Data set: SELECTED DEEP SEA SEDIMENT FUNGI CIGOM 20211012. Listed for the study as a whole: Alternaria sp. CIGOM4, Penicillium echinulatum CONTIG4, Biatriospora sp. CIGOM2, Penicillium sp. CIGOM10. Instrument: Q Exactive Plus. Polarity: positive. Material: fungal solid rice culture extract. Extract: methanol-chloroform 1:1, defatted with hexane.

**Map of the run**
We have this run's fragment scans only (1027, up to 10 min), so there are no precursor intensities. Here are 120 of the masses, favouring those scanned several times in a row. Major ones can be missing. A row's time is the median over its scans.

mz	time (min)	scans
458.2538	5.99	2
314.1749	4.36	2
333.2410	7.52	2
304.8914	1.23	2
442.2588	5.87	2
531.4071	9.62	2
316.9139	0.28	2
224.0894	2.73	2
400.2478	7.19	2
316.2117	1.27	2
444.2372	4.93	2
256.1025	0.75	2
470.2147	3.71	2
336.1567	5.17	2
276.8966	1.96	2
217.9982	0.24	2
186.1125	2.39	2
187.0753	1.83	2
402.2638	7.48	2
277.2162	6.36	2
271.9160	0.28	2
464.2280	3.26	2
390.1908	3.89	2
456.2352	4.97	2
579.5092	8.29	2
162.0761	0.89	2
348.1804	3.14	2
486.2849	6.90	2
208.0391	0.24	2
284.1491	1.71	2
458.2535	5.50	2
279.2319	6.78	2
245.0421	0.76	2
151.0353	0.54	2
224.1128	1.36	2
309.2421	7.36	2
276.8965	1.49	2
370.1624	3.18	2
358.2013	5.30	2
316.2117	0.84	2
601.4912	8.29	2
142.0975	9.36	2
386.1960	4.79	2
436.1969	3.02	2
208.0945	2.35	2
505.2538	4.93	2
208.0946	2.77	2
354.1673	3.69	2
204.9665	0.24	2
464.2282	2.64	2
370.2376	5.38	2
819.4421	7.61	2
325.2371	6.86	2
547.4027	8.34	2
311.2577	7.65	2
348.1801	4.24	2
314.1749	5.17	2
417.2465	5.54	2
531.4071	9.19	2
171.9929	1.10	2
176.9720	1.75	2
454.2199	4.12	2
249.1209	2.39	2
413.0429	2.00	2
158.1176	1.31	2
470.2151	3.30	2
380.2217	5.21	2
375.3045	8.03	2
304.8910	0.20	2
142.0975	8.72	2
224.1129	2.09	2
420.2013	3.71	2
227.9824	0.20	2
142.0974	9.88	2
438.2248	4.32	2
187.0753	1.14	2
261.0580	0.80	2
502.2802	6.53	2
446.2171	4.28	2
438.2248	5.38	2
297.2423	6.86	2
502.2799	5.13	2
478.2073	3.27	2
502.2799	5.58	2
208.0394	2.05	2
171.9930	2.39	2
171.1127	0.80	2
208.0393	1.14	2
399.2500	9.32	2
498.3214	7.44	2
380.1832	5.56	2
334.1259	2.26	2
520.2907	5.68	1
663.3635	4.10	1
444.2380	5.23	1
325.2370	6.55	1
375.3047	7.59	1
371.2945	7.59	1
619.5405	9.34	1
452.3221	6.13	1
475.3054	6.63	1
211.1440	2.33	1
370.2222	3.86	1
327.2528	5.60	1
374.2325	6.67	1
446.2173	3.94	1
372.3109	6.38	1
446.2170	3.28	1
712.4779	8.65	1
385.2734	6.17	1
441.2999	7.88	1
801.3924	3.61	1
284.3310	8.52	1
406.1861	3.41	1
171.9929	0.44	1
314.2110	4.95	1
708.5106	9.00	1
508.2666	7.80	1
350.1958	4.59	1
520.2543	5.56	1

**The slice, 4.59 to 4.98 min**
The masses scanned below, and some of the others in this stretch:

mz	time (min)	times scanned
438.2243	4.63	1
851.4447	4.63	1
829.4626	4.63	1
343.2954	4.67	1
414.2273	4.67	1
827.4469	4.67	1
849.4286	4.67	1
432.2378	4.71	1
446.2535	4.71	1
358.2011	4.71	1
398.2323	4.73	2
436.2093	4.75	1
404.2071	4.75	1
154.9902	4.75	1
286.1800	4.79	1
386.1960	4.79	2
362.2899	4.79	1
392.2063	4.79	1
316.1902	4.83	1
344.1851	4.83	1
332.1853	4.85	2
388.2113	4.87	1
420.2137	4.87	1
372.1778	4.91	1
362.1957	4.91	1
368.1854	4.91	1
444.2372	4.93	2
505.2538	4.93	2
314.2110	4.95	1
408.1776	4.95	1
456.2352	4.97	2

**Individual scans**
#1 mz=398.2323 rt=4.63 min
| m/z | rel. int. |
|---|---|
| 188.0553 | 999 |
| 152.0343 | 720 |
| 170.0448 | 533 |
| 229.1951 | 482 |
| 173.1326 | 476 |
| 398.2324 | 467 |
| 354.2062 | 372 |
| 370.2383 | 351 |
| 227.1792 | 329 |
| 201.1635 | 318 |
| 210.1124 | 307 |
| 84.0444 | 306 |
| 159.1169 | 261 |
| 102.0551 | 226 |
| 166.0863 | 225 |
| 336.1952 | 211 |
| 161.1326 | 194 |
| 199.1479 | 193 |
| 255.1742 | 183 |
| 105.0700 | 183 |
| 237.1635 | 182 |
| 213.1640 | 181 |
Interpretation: Ion C24H32NO4+, likely [M+H]+ of C24H31NO4; structure open. (p = 0.90).
Assigned peaks: 398.2324 precursor | 370.2383 C23H32NO3+ | 354.2062 C22H28NO3+ | 336.1952 C22H26NO2+ | 255.1742 C18H23O+ | 237.1635 C18H21+ | 229.1951 C17H25+ | 227.1792 C17H23+ | 213.1640 C16H21+ | 210.1124 C11H16NO3+ | 201.1635 C15H21+ | 199.1479 C15H19+ | 170.0448 C7H8NO4+ | 166.0863 C9H12NO2+ | 152.0343 C7H6NO3+ | 105.0700 C8H9+ | 102.0551 C4H8NO2+ | 84.0444 C4H6NO+
Ranked candidates for C24H31NO4 [M+H]+: Altercrasin E, CC=CC1C=C2C=CC3CC(C)CCC3C2(C)C(=O)C12C(=O)NC(C(C)O)C2=O (0.15) | CC=CC=CC1C=CC2CC(C)C=CC2C1(C)C(O)=C1C(=O)NC(C(C)O)C1=O (in silico) (0.10) | not listed (0.75)

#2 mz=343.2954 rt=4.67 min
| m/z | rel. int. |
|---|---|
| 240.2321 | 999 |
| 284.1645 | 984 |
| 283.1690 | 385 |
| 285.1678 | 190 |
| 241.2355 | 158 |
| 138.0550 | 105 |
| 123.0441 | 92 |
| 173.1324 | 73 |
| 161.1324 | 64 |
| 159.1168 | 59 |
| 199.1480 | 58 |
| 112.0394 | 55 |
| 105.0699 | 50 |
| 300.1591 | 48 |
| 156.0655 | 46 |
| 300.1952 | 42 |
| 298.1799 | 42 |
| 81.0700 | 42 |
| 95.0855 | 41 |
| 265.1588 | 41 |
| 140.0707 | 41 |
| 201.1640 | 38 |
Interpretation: Ion formula C19H39N2O3+; adduct and structure open. Much of the strong signal is not assigned to this ion.

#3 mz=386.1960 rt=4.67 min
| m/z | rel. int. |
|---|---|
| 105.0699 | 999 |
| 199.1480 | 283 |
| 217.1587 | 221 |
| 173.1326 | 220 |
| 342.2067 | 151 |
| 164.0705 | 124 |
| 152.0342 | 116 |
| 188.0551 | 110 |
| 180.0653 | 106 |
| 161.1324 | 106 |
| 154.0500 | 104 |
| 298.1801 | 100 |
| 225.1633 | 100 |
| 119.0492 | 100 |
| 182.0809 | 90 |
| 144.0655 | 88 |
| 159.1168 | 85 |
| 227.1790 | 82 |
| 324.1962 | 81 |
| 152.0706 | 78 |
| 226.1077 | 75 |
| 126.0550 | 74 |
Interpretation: Ion formula C22H28NO5+; adduct and structure open. (p = 0.95).
Assigned peaks: 342.2067 C21H28NO3+ | 324.1962 C21H26NO2+ | 298.1801 C19H24NO2+ | 227.1790 C17H23+ | 226.1077 C11H16NO4+ | 225.1633 C17H21+ | 217.1587 C15H21O+ | 199.1480 C15H19+ | 188.0551 C7H10NO5+ | 182.0809 C9H12NO3+ | 180.0653 C9H10NO3+ | 164.0705 C9H10NO2+ | 154.0500 C7H8NO3+ | 152.0706 C8H10NO2+ | 152.0342 C7H6NO3+ | 144.0655 C6H10NO3+ | 126.0550 C6H8NO2+ | 119.0492 C8H7O+ | 105.0699 C8H9+

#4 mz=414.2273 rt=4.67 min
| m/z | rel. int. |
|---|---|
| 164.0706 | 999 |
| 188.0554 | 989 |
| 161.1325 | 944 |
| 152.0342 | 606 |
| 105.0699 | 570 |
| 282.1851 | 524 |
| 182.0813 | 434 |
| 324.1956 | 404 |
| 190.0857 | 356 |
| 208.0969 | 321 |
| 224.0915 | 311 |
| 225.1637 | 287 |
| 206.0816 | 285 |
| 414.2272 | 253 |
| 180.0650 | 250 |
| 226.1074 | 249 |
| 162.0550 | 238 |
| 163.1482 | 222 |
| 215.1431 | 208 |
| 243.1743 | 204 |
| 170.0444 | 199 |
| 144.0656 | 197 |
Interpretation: Ion formula C24H32NO5+; adduct and structure open. A better scan would help confirm this. (p = 0.98).
Assigned peaks: 414.2272 precursor | 324.1956 C21H26NO2+ | 282.1851 C19H24NO+ | 243.1743 C17H23O+ | 226.1074 C11H16NO4+ | 225.1637 C17H21+ | 224.0915 C11H14NO4+ | 215.1431 C15H19O+ | 208.0969 C11H14NO3+ | 206.0816 C11H12NO3+ | 190.0857 C11H12NO2+ | 188.0554 C7H10NO5+ | 182.0813 C9H12NO3+ | 180.0650 C9H10NO3+ | 170.0444 C7H8NO4+ | 164.0706 C9H10NO2+ | 163.1482 C12H19+ | 162.0550 C9H8NO2+ | 152.0342 C7H6NO3+ | 144.0656 C6H10NO3+ | 105.0699 C8H9+

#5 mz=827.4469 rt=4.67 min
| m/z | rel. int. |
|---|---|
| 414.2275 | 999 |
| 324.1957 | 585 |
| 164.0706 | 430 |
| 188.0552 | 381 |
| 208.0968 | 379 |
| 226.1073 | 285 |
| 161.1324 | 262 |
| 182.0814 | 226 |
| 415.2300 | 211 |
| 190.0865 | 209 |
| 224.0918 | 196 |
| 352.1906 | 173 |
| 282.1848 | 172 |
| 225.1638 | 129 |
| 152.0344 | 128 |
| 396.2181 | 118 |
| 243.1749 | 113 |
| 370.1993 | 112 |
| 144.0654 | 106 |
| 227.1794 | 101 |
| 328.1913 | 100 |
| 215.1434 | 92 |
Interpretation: Ion formula probably C48H63N2O10+. A better scan would help confirm this. (p = 0.76).
Assigned peaks: 414.2275 C24H32NO5+ | 396.2181 C24H30NO4+ | 370.1993 C19H30O7+• | 352.1906 C22H26NO3+ | 328.1913 C20H26NO3+ | 324.1957 C21H26NO2+ | 282.1848 C19H24NO+ | 243.1749 C17H23O+ | 227.1794 C17H23+ | 226.1073 C11H16NO4+ | 225.1638 C17H21+ | 224.0918 C11H14NO4+ | 215.1434 C15H19O+ | 208.0968 C11H14NO3+ | 190.0865 C11H12NO2+ | 188.0552 C7H10NO5+ | 182.0814 C9H12NO3+ | 164.0706 C9H10NO2+ | 152.0344 C7H6NO3+ | 144.0654 C6H10NO3+

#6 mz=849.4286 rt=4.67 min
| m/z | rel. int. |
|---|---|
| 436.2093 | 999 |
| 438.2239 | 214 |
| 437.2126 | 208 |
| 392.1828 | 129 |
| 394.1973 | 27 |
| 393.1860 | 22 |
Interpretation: Ion formula probably C48H62N2NaO10+. This ion alone may not settle the call. (p = 0.75).
Assigned peaks: 438.2239 C24H33NNaO5+ | 436.2093 C24H31NNaO5+ | 392.1828 C22H27NNaO4+

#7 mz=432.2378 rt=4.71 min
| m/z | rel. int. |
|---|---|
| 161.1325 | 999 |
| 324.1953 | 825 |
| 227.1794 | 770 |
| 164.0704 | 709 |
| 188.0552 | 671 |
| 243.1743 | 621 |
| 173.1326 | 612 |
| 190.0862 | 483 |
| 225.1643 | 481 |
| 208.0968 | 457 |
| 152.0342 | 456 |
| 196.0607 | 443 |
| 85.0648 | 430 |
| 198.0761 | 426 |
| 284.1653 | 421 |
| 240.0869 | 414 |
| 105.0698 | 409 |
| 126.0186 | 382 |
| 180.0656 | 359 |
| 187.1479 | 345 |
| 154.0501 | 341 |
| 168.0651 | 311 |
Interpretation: Ion C24H34NO6+, likely [M+H]+ of C24H33NO6; structure open. (p = 0.92).
Assigned peaks: 324.1953 C21H26NO2+ | 284.1653 C18H22NO2+ | 243.1743 C17H23O+ | 240.0869 C11H14NO5+ | 227.1794 C17H23+ | 225.1643 C17H21+ | 208.0968 C11H14NO3+ | 198.0761 C9H12NO4+ | 196.0607 C9H10NO4+ | 190.0862 C11H12NO2+ | 188.0552 C7H10NO5+ | 187.1479 C14H19+ | 180.0656 C9H10NO3+ | 168.0651 C8H10NO3+ | 164.0704 C9H10NO2+ | 154.0501 C7H8NO3+ | 152.0342 C7H6NO3+ | 126.0186 C5H4NO3+ | 105.0698 C8H9+ | 85.0648 C5H9O+

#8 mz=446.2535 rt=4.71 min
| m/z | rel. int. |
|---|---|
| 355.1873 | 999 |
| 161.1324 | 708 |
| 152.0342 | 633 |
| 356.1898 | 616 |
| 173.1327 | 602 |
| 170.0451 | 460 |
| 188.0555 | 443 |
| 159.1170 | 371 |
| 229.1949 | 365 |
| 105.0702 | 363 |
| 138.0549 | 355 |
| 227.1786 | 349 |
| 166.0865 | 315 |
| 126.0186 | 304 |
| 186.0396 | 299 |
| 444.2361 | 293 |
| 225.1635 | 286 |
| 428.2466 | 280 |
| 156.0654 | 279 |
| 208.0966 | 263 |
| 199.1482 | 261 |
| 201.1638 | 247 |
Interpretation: Ion formula probably C25H36NO6+. (p = 0.60).
Assigned peaks: 229.1949 C17H25+ | 227.1786 C17H23+ | 225.1635 C17H21+ | 208.0966 C11H14NO3+ | 201.1638 C15H21+ | 199.1482 C15H19+ | 188.0555 C7H10NO5+ | 186.0396 C7H8NO5+ | 170.0451 C7H8NO4+ | 166.0865 C9H12NO2+ | 156.0654 C7H10NO3+ | 152.0342 C7H6NO3+ | 138.0549 C7H8NO2+ | 126.0186 C5H4NO3+ | 105.0702 C8H9+

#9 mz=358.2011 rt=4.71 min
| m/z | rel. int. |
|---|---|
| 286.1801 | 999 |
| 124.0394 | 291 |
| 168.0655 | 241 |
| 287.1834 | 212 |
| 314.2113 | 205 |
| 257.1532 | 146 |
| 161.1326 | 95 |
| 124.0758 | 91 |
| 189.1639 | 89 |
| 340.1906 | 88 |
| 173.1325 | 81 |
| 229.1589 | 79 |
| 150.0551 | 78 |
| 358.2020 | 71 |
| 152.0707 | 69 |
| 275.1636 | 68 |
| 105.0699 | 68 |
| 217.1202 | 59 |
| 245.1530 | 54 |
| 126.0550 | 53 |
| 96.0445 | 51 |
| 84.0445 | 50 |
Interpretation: Ion formula C21H28NO4+; adduct and structure open. (p = 0.99).
Assigned peaks: 358.2020 precursor | 340.1906 C21H26NO3+ | 314.2113 C20H28NO2+ | 286.1801 C18H24NO2+ | 275.1636 C17H23O3+ | 257.1532 C17H21O2+ | 245.1530 C16H21O2+ | 229.1589 C16H21O+ | 189.1639 C14H21+ | 168.0655 C8H10NO3+ | 152.0707 C8H10NO2+ | 150.0551 C8H8NO2+ | 126.0550 C6H8NO2+ | 124.0758 C7H10NO+ | 124.0394 C6H6NO2+ | 105.0699 C8H9+ | 96.0445 C5H6NO+ | 84.0445 C4H6NO+

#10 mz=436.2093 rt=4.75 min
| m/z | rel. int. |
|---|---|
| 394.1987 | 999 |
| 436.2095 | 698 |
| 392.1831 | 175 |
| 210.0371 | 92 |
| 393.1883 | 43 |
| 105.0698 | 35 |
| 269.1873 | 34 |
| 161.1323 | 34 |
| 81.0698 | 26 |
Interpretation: Ion formula probably C24H31NNaO5+. A better scan would help confirm this. (p = 0.72).
Assigned peaks: 436.2095 precursor | 394.1987 C22H29NNaO4+ | 392.1831 C22H27NNaO4+ | 210.0371 C7H9NNaO5+

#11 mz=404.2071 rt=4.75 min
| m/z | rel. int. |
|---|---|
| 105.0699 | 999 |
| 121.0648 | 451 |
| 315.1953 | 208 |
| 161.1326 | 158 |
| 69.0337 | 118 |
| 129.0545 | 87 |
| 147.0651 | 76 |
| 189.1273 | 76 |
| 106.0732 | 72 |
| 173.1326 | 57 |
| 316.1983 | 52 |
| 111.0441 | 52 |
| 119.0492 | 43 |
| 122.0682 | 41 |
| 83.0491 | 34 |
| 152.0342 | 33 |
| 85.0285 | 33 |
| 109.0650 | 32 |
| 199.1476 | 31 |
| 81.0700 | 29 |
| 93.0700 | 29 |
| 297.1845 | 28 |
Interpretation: Ion C22H30NO6+, likely [M+NH4]+ of C22H26O6; structure open. (p = 0.93).
Assigned peaks: 315.1953 C20H27O3+ | 189.1273 C13H17O+ | 147.0651 C6H11O4+ | 129.0545 C6H9O3+ | 121.0648 C8H9O+ | 119.0492 C8H7O+ | 111.0441 C6H7O2+ | 105.0699 C8H9+ | 69.0337 C4H5O+
Ranked candidates for C22H26O6 [M+NH4]+: Cc1ccc(C2OC3COC(c4ccc(C)cc4)OC3C(C(O)CO)O2)cc1 (0.47) | Cc1ccc(C2OCC(C(O)C(O)C3COC(c4ccc(C)cc4)O3)O2)cc1 (0.09) | Cc1ccccc1C1OC2COC(c3ccccc3C)OC2C(C(O)CO)O1 (0.04) | Cc1ccc(C2OCC(C3OC(c4ccc(C)cc4)OC3C(O)CO)O2)cc1 (0.03) | not listed (0.37)

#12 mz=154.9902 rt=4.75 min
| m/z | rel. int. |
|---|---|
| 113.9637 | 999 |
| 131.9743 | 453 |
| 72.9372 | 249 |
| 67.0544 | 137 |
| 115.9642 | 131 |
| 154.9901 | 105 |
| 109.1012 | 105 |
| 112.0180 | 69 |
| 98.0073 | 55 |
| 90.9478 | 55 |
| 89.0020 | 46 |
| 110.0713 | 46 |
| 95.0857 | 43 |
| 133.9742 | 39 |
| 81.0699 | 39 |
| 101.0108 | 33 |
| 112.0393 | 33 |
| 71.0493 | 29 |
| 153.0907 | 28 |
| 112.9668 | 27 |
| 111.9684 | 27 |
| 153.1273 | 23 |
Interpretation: Reads as inorganic or metal-containing ion. (p = 0.80)

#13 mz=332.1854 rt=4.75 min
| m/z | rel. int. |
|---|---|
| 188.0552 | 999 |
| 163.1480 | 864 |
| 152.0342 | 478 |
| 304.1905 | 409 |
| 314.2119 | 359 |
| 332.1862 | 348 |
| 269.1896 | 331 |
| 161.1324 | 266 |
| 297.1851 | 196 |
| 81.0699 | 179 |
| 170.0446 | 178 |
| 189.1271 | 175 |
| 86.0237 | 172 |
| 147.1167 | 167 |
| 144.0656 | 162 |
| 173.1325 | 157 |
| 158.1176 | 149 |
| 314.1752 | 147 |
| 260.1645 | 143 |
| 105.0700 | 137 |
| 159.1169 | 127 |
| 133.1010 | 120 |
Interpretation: Ion formula C19H26NO4+; adduct and structure open. (p = 1.00).
Assigned peaks: 332.1862 precursor | 314.1752 C19H24NO3+ | 304.1905 C18H26NO3+ | 260.1645 C16H22NO2+ | 189.1271 C13H17O+ | 170.0446 C7H8NO4+ | 163.1480 C12H19+ | 158.1176 C8H16NO2+ | 152.0342 C7H6NO3+ | 147.1167 C11H15+ | 144.0656 C6H10NO3+ | 133.1010 C10H13+ | 105.0700 C8H9+ | 86.0237 C3H4NO2+ | 81.0699 C6H9+

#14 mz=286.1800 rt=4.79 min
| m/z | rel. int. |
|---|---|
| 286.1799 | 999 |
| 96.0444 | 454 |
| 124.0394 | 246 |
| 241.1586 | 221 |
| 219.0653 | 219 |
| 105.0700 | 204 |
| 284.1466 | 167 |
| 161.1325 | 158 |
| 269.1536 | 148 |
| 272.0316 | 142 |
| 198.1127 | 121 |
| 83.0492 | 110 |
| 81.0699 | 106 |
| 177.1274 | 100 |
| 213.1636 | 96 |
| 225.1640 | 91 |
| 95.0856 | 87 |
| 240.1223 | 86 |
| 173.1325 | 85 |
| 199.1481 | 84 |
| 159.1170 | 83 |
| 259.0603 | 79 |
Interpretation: Ion formula C18H24NO2+; adduct and structure open. (p = 0.93).
Assigned peaks: 286.1799 precursor | 269.1536 C18H21O2+ | 241.1586 C17H21O+ | 225.1640 C17H21+ | 213.1636 C16H21+ | 199.1481 C15H19+ | 177.1274 C12H17O+ | 124.0394 C6H6NO2+ | 105.0700 C8H9+ | 96.0444 C5H6NO+ | 95.0856 C7H11+ | 83.0492 C5H7O+ | 81.0699 C6H9+

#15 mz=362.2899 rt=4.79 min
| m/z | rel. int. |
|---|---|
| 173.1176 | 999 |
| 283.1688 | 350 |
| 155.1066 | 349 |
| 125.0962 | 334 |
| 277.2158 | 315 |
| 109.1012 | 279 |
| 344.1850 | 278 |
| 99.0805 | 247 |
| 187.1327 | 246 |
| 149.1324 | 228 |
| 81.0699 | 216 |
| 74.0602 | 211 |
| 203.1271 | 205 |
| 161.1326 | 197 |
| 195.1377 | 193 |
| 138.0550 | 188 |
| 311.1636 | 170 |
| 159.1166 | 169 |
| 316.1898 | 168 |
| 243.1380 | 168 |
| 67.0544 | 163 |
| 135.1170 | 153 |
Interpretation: Ion formula C19H40NO5+; adduct and structure open. (p = 1.00).
Assigned peaks: 277.2158 C18H29O2+ | 203.1271 C10H19O4+ | 195.1377 C12H19O2+ | 187.1327 C10H19O3+ | 155.1066 C9H15O2+ | 149.1324 C11H17+ | 135.1170 C10H15+ | 125.0962 C8H13O+ | 109.1012 C8H13+ | 99.0805 C6H11O+ | 81.0699 C6H9+ | 67.0544 C5H7+

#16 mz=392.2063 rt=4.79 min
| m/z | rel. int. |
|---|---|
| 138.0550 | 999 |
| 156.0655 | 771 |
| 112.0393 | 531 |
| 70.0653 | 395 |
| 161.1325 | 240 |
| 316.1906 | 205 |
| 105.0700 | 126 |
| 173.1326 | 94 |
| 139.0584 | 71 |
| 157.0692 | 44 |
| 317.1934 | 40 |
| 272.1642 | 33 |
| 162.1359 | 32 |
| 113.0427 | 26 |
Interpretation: Ion C21H30NO6+, likely [M+H]+ of C21H29NO6; structure open. (p = 0.81).
Assigned peaks: 316.1906 C19H26NO3+ | 156.0655 C7H10NO3+ | 138.0550 C7H8NO2+ | 112.0393 C5H6NO2+ | 105.0700 C8H9+ | 70.0653 C4H8N+

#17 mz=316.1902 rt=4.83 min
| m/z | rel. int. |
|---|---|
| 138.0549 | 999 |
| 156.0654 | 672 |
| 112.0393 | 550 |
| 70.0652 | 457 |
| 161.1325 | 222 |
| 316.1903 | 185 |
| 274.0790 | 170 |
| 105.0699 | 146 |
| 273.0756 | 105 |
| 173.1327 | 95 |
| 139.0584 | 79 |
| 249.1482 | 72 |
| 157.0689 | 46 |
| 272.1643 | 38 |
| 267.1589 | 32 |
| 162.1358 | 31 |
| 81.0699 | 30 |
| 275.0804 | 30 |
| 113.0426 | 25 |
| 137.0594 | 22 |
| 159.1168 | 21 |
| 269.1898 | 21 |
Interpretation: Ion formula probably C19H26NO3+. (p = 0.86).
Assigned peaks: 316.1903 precursor | 249.1482 C15H21O3+ | 156.0654 C7H10NO3+ | 138.0549 C7H8NO2+ | 112.0393 C5H6NO2+ | 105.0699 C8H9+ | 70.0652 C4H8N+
Ranked candidates: Methiosetin, CC(O)C1C(=O)C(=C(O)C2C(C)C=CC3CCCCC32)C(=O)N1C as [M+H-H2O]+ (0.07) | CCNC=C1C(=O)C=C(C2C(C)C=CC3CCCCC32)OC1=O as [M+H]+ (0.05) | not listed (0.88)

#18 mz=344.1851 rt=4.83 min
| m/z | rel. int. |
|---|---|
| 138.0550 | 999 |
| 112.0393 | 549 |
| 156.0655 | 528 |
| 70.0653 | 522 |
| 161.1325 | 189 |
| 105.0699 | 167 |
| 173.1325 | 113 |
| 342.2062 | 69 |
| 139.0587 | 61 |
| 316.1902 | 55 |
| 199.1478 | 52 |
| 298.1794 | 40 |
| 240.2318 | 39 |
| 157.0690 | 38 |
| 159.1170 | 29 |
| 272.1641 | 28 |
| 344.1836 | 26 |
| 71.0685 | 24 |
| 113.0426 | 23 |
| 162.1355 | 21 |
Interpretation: Ion formula C20H26NO4+; adduct and structure open. (p = 1.00).
Assigned peaks: 344.1836 precursor | 316.1902 C19H26NO3+ | 298.1794 C19H24NO2+ | 199.1478 C15H19+ | 156.0655 C7H10NO3+ | 138.0550 C7H8NO2+ | 112.0393 C5H6NO2+ | 105.0699 C8H9+ | 70.0653 C4H8N+

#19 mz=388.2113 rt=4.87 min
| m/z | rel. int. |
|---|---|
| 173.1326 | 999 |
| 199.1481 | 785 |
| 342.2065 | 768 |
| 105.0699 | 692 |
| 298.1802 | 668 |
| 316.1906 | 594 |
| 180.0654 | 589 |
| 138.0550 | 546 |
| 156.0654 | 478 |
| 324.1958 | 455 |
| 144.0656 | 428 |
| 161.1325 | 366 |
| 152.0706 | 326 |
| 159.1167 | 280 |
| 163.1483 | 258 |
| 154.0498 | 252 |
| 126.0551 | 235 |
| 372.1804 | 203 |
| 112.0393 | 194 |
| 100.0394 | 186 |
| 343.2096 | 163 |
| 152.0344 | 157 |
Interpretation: Ion formula C22H30NO5+; adduct and structure open. (p = 1.00).
Assigned peaks: 372.1804 C21H26NO5+ | 342.2065 C21H28NO3+ | 324.1958 C21H26NO2+ | 316.1906 C19H26NO3+ | 298.1802 C19H24NO2+ | 199.1481 C15H19+ | 180.0654 C9H10NO3+ | 163.1483 C12H19+ | 156.0654 C7H10NO3+ | 154.0498 C7H8NO3+ | 152.0706 C8H10NO2+ | 152.0344 C7H6NO3+ | 144.0656 C6H10NO3+ | 138.0550 C7H8NO2+ | 126.0551 C6H8NO2+ | 112.0393 C5H6NO2+ | 105.0699 C8H9+ | 100.0394 C4H6NO2+

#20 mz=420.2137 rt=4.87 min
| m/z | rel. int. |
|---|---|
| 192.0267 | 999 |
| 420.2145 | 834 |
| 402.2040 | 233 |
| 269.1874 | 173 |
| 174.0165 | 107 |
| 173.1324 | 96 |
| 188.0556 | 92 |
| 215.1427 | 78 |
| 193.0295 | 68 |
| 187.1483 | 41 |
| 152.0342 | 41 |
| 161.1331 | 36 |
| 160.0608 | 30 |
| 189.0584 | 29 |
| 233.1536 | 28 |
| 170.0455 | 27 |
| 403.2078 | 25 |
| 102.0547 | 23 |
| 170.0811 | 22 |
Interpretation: Neutral losses: H2O to 402.2040.

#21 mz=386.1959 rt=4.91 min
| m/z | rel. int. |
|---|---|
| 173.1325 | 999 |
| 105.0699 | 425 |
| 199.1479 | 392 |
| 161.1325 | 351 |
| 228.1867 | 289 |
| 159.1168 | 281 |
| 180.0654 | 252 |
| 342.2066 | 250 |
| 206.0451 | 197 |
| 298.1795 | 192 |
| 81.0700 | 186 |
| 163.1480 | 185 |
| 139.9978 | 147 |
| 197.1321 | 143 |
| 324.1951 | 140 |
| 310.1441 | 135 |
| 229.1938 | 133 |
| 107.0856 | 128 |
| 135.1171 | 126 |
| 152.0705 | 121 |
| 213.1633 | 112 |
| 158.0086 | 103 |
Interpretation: Ion formula probably C22H28NO5+. (p = 0.84).
Assigned peaks: 342.2066 C21H28NO3+ | 324.1951 C21H26NO2+ | 310.1441 C19H20NO3+ | 298.1795 C19H24NO2+ | 228.1867 C17H24+• | 213.1633 C16H21+ | 206.0451 C10H8NO4+ | 199.1479 C15H19+ | 197.1321 C15H17+ | 180.0654 C9H10NO3+ | 163.1480 C12H19+ | 158.0086 C5H4NO5+ | 152.0705 C8H10NO2+ | 135.1171 C10H15+ | 107.0856 C8H11+ | 105.0699 C8H9+ | 81.0700 C6H9+

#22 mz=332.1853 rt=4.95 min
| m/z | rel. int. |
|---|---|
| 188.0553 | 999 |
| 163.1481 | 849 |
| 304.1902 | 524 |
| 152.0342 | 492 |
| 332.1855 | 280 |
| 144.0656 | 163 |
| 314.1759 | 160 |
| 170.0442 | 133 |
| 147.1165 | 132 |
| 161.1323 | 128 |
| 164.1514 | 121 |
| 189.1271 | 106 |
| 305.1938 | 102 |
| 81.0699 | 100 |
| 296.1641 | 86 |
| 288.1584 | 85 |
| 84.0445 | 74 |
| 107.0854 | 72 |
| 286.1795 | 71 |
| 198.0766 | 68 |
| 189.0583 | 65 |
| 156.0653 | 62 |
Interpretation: Ion formula C19H26NO4+; adduct and structure open. (p = 1.00).
Assigned peaks: 332.1855 precursor | 314.1759 C19H24NO3+ | 304.1902 C18H26NO3+ | 296.1641 C19H22NO2+ | 288.1584 C17H22NO3+ | 286.1795 C18H24NO2+ | 198.0766 C9H12NO4+ | 189.1271 C13H17O+ | 170.0442 C7H8NO4+ | 163.1481 C12H19+ | 156.0653 C7H10NO3+ | 152.0342 C7H6NO3+ | 147.1165 C11H15+ | 144.0656 C6H10NO3+ | 107.0854 C8H11+ | 84.0445 C4H6NO+ | 81.0699 C6H9+

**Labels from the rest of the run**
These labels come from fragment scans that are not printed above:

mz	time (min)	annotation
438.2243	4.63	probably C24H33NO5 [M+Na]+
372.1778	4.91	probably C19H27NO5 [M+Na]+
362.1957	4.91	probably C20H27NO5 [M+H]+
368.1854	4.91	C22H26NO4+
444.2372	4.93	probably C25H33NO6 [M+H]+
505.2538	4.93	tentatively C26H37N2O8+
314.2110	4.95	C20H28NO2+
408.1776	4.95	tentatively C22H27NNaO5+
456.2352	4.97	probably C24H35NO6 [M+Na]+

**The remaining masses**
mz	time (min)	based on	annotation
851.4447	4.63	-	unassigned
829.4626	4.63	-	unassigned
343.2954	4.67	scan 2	probably C19H39N2O3+ (the spectrum may be mixed)
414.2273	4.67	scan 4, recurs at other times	probably C24H32NO5+ (perhaps background, or a peak's tail)
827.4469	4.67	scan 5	tentatively C48H63N2O10+
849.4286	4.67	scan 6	tentatively C48H62N2NaO10+
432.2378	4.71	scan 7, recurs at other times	probably C24H33NO6 [M+H]+ (perhaps background, or a peak's tail)
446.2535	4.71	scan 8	tentatively C25H36NO6+
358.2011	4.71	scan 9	C21H28NO4+
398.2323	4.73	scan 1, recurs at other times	probably C24H31NO4 [M+H]+ (perhaps background, or a peak's tail)
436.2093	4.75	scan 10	tentatively C24H31NNaO5+
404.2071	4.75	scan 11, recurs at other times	probably C22H26O6 [M+NH4]+ (perhaps background, or a peak's tail)
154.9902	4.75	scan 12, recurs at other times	probably an inorganic or metal-containing ion (perhaps background, or a peak's tail)
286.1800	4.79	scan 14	C18H24NO2+
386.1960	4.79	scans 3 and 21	C22H28NO5+
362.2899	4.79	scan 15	C19H40NO5+
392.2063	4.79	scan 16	probably C21H29NO6 [M+H]+
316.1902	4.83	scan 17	tentatively C19H26NO3+
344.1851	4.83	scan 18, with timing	probably [M+H-H2O]+ of the molecule that gives 362.1957 (C20H27NO5)
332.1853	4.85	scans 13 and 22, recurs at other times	C19H26NO4+ (perhaps background, or a peak's tail)
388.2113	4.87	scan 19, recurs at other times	C22H30NO5+ (perhaps background, or a peak's tail)
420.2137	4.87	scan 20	unassigned

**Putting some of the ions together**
- At 4.91 min, 2 masses probably come from one molecule, C20H27NO5: 362.1957 [M+H]+ and 344.1851 [M+H-H2O]+.